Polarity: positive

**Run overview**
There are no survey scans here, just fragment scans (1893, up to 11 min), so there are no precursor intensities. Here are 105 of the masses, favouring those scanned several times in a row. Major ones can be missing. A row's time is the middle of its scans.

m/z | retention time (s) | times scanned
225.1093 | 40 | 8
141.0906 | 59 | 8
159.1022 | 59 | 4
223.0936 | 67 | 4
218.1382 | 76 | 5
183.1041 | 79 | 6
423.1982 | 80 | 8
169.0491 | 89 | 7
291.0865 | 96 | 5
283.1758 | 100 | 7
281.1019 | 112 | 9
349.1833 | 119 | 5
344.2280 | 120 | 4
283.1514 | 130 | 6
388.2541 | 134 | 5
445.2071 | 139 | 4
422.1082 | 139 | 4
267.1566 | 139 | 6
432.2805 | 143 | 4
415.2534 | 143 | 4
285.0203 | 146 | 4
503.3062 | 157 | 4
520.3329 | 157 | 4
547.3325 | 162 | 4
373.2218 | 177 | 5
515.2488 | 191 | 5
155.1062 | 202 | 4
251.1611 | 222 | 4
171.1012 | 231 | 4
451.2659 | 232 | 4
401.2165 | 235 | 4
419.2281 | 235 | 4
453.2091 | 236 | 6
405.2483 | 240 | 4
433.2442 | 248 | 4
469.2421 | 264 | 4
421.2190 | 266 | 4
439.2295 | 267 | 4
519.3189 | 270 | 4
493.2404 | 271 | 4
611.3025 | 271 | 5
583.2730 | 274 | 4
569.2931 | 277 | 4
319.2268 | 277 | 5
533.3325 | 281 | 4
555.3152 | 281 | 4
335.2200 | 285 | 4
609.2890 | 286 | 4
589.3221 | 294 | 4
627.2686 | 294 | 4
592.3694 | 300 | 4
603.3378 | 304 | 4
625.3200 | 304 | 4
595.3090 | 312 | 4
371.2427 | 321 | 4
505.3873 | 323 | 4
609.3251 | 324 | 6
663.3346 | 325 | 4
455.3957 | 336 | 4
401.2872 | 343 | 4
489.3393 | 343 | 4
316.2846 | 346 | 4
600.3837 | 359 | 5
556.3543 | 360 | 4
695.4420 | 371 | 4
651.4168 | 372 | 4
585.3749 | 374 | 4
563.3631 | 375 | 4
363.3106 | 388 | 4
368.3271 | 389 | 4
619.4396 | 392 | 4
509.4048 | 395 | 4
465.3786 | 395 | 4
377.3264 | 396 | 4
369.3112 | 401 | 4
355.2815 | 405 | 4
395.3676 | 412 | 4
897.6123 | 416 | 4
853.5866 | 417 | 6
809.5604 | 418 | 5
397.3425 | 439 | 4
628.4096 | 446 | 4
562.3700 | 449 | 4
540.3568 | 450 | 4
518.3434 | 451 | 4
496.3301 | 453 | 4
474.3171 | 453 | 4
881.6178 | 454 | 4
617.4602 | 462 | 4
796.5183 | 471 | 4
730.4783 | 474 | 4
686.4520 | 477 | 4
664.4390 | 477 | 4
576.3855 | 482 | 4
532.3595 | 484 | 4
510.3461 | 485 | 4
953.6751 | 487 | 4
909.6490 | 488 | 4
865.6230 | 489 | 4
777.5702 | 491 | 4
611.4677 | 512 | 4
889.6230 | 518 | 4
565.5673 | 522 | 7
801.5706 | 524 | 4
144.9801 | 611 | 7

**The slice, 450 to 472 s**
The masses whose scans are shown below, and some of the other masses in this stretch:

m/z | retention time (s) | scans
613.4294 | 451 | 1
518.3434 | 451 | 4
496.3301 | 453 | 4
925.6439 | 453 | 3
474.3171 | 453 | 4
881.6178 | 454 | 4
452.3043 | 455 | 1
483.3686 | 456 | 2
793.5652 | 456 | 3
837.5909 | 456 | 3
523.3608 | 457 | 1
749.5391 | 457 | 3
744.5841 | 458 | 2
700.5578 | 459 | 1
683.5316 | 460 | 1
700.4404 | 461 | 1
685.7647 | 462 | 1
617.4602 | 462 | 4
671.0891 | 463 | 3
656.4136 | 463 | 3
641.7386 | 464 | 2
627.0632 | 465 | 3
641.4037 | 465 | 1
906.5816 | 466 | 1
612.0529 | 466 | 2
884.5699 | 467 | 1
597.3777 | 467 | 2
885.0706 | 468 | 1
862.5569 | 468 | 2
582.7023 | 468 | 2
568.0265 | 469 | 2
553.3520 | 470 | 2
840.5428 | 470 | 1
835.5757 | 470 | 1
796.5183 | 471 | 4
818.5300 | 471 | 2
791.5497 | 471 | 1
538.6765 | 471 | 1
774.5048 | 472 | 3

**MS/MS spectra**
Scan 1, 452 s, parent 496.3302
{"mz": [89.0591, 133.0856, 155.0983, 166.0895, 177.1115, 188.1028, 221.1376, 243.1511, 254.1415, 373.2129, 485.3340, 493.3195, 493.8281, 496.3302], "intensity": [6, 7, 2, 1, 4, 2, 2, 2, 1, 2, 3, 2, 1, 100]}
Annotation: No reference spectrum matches. Formula: undetermined. Low-mass fragments fit 133.0856 C6H13O3+, 89.0591 C4H9O2+. Possible markers: 133.0856 (polyethylene glycol unit), 89.0591 (polyethylene glycol unit).

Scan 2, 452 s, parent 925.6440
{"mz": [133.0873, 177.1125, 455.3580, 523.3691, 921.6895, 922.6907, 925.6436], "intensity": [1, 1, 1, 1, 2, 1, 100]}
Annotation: Ion formula probably C46H94NaO16+. This ion alone may not settle the call.

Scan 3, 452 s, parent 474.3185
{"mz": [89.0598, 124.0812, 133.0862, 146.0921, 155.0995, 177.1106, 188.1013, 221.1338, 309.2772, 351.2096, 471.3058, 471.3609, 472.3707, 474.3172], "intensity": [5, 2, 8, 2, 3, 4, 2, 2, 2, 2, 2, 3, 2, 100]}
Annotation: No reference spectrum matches. Formula: undetermined. Low-mass fragments fit 146.0921 C5H12N3O2+, 133.0862 C6H13O3+, 89.0598 C4H9O2+. Possible markers: 133.0862 (polyethylene glycol unit), 89.0598 (polyethylene glycol unit).

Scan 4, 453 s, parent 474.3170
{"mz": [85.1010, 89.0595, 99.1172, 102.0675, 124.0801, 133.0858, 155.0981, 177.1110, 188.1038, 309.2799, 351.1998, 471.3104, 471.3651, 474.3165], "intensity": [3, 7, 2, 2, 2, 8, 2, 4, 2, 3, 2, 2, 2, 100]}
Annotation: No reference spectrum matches. Formula: undetermined. Low-mass fragments fit 133.0858 C6H13O3+, 99.1172 C7H15+, 89.0595 C4H9O2+, 85.1010 C6H13+. Possible markers: 133.0858 (polyethylene glycol unit), 89.0595 (polyethylene glycol unit).

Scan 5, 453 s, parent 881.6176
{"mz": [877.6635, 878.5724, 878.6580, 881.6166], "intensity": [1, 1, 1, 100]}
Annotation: The ion is C44H90NaO15+. This ion alone may not settle the call.

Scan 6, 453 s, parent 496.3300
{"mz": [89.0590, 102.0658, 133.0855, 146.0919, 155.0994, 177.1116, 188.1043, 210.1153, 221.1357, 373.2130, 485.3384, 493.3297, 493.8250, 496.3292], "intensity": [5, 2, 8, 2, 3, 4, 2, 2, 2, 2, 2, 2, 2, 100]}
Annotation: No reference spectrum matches. Formula: undetermined. Low-mass fragments fit 146.0919 C5H12N3O2+, 133.0855 C6H13O3+, 102.0658 C3H8N3O+, 89.0590 C4H9O2+. Possible markers: 133.0855 (polyethylene glycol unit), 89.0590 (polyethylene glycol unit).

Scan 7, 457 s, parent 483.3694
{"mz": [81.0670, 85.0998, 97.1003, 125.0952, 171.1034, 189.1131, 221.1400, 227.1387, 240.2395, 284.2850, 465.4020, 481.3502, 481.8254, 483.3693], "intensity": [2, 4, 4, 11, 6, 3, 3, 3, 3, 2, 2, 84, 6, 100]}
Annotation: Ion formula probably C28H51O6+. A better scan would help confirm this.

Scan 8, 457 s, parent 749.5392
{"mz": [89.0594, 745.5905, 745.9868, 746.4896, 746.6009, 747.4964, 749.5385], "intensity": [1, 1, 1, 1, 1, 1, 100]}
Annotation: Ion formula probably C38H78NaO12+. This ion alone may not settle the call.

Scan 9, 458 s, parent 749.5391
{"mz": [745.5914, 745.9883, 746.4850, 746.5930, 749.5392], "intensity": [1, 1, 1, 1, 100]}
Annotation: Ion formula probably C38H78NaO12+. This ion alone may not settle the call.

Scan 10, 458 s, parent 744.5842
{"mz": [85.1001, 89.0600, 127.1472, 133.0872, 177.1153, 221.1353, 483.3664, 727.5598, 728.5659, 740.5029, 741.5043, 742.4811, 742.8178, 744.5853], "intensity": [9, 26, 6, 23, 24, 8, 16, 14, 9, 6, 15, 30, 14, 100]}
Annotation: Ion formula probably C38H82NO12+.

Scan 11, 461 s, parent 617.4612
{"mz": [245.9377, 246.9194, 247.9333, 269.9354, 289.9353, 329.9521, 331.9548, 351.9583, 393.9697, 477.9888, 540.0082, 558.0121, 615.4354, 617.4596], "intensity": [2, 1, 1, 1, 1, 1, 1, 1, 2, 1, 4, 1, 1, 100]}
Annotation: Ion formula probably C32H66NaO9+. This ion alone may not settle the call.

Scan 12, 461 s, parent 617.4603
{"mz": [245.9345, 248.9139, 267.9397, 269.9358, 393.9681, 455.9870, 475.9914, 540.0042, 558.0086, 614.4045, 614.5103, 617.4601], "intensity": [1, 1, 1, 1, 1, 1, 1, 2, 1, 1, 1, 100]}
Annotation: Ion formula probably C32H66NaO9+. This ion alone may not settle the call.

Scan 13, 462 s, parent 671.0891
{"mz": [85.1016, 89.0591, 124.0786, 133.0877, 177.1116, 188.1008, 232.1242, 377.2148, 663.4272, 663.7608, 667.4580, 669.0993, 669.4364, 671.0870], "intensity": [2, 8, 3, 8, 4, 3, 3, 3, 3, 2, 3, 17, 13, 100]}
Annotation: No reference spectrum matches. Formula: undetermined. Low-mass fragments fit 89.0591 C4H9O2+, 85.1016 C6H13+. Possible markers: 89.0591 (polyethylene glycol unit).

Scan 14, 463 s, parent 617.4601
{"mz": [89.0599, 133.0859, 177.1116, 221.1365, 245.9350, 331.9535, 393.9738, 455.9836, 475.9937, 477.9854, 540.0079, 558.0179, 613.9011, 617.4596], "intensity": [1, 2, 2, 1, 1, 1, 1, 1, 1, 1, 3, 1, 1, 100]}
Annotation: Ion formula probably C32H66NaO9+. This ion alone may not settle the call.

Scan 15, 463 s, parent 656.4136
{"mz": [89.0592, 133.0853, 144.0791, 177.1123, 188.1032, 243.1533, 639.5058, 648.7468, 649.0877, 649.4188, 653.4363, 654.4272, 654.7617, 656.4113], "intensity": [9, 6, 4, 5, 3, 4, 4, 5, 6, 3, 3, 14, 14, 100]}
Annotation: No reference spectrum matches. Formula: undetermined. Low-mass fragments fit 89.0592 C4H9O2+. Possible markers: 89.0592 (polyethylene glycol unit).

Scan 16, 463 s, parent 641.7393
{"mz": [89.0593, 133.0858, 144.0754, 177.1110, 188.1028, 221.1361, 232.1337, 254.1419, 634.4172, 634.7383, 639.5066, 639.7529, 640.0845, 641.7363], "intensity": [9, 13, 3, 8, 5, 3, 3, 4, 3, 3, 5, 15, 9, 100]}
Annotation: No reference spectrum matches. Formula: undetermined. Low-mass fragments fit 133.0858 C6H13O3+, 89.0593 C4H9O2+. Possible markers: 133.0858 (polyethylene glycol unit), 89.0593 (polyethylene glycol unit).

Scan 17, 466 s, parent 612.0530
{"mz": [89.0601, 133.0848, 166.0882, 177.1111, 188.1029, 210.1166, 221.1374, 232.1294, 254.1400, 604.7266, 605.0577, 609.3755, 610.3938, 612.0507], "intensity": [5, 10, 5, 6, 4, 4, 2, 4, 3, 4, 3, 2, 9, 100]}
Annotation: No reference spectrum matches. Formula: undetermined. Low-mass fragments fit 89.0601 C4H9O2+. Possible markers: 89.0601 (polyethylene glycol unit).

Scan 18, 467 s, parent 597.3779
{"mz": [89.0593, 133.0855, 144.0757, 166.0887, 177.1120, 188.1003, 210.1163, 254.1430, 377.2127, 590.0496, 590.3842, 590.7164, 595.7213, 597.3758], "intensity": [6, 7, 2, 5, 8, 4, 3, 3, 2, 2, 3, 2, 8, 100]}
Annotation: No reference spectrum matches. Formula: undetermined. Low-mass fragments fit 133.0855 C6H13O3+, 89.0593 C4H9O2+. Possible markers: 133.0855 (polyethylene glycol unit), 89.0593 (polyethylene glycol unit).

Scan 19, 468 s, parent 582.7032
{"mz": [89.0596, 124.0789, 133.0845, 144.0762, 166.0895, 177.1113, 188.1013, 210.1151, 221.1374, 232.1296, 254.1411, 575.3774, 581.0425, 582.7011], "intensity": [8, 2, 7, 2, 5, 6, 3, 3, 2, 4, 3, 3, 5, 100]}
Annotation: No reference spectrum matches. Formula: undetermined. Low-mass fragments fit 144.0762 C5H10N3O2+, 89.0596 C4H9O2+. Possible markers: 89.0596 (polyethylene glycol unit).

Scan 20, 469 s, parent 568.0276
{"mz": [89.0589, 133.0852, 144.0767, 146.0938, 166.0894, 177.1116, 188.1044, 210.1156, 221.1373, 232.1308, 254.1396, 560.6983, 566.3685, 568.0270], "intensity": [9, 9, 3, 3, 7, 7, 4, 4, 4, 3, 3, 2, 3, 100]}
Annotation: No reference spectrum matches. Formula: undetermined. Low-mass fragments fit 89.0589 C4H9O2+. Possible markers: 89.0589 (polyethylene glycol unit).

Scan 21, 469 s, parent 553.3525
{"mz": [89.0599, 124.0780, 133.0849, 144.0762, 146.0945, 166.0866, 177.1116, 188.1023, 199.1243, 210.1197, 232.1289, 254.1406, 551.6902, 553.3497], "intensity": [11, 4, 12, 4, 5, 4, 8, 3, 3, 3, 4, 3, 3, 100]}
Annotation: Ion formula probably C32H50NaO6+. A better scan would help confirm this.

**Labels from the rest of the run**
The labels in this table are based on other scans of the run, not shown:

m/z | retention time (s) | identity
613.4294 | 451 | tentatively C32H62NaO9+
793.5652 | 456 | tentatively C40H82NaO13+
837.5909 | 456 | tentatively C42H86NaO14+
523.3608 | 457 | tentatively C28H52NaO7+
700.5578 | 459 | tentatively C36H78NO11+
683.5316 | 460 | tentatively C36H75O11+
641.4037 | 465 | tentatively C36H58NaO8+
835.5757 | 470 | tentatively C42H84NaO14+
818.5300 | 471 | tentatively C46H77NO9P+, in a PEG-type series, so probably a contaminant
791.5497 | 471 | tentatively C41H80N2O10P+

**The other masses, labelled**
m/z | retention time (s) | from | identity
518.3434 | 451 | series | likely an ethoxylated polymer, one of a series with steps of C2H4O
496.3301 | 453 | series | likely an ethoxylated polymer, one of a series with steps of C2H4O
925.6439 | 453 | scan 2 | tentatively C46H94NaO16+
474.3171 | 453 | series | likely an ethoxylated polymer, one of a series with steps of C2H4O
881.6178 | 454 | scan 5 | probably C44H90NaO15+
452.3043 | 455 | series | likely an ethoxylated polymer, one of a series with steps of C2H4O
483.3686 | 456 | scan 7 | tentatively C28H51O6+
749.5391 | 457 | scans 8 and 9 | tentatively C38H78NaO12+
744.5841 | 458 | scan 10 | tentatively C38H82NO12+
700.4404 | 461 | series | likely an ethoxylated polymer, one of a series with steps of C2H4O
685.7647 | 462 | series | likely an ethoxylated polymer, one of a series with steps of C2H4O
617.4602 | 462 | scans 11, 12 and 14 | tentatively C32H66NaO9+
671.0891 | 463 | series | likely an ethoxylated polymer, one of a series with steps of C2H4O
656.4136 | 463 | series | likely an ethoxylated polymer, one of a series with steps of C2H4O
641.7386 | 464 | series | likely an ethoxylated polymer, one of a series with steps of C2H4O
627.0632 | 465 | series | likely an ethoxylated polymer, one of a series with steps of C2H4O
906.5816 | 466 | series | likely an ethoxylated polymer, one of a series with steps of C2H4O
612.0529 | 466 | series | likely an ethoxylated polymer, one of a series with steps of C2H4O
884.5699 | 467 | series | likely an ethoxylated polymer, one of a series with steps of C2H4O
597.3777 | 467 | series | likely an ethoxylated polymer, one of a series with steps of C2H4O
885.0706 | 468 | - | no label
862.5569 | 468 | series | likely an ethoxylated polymer, one of a series with steps of C2H4O
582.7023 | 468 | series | likely an ethoxylated polymer, one of a series with steps of C2H4O
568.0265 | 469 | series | likely an ethoxylated polymer, one of a series with steps of C2H4O
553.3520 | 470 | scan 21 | tentatively C32H50NaO6+, in a PEG-type series, so probably a contaminant
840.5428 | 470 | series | likely an ethoxylated polymer, one of a series with steps of C2H4O
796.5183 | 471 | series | likely an ethoxylated polymer, one of a series with steps of C2H4O
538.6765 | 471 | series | likely an ethoxylated polymer, one of a series with steps of C2H4O
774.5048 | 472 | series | likely an ethoxylated polymer, one of a series with steps of C2H4O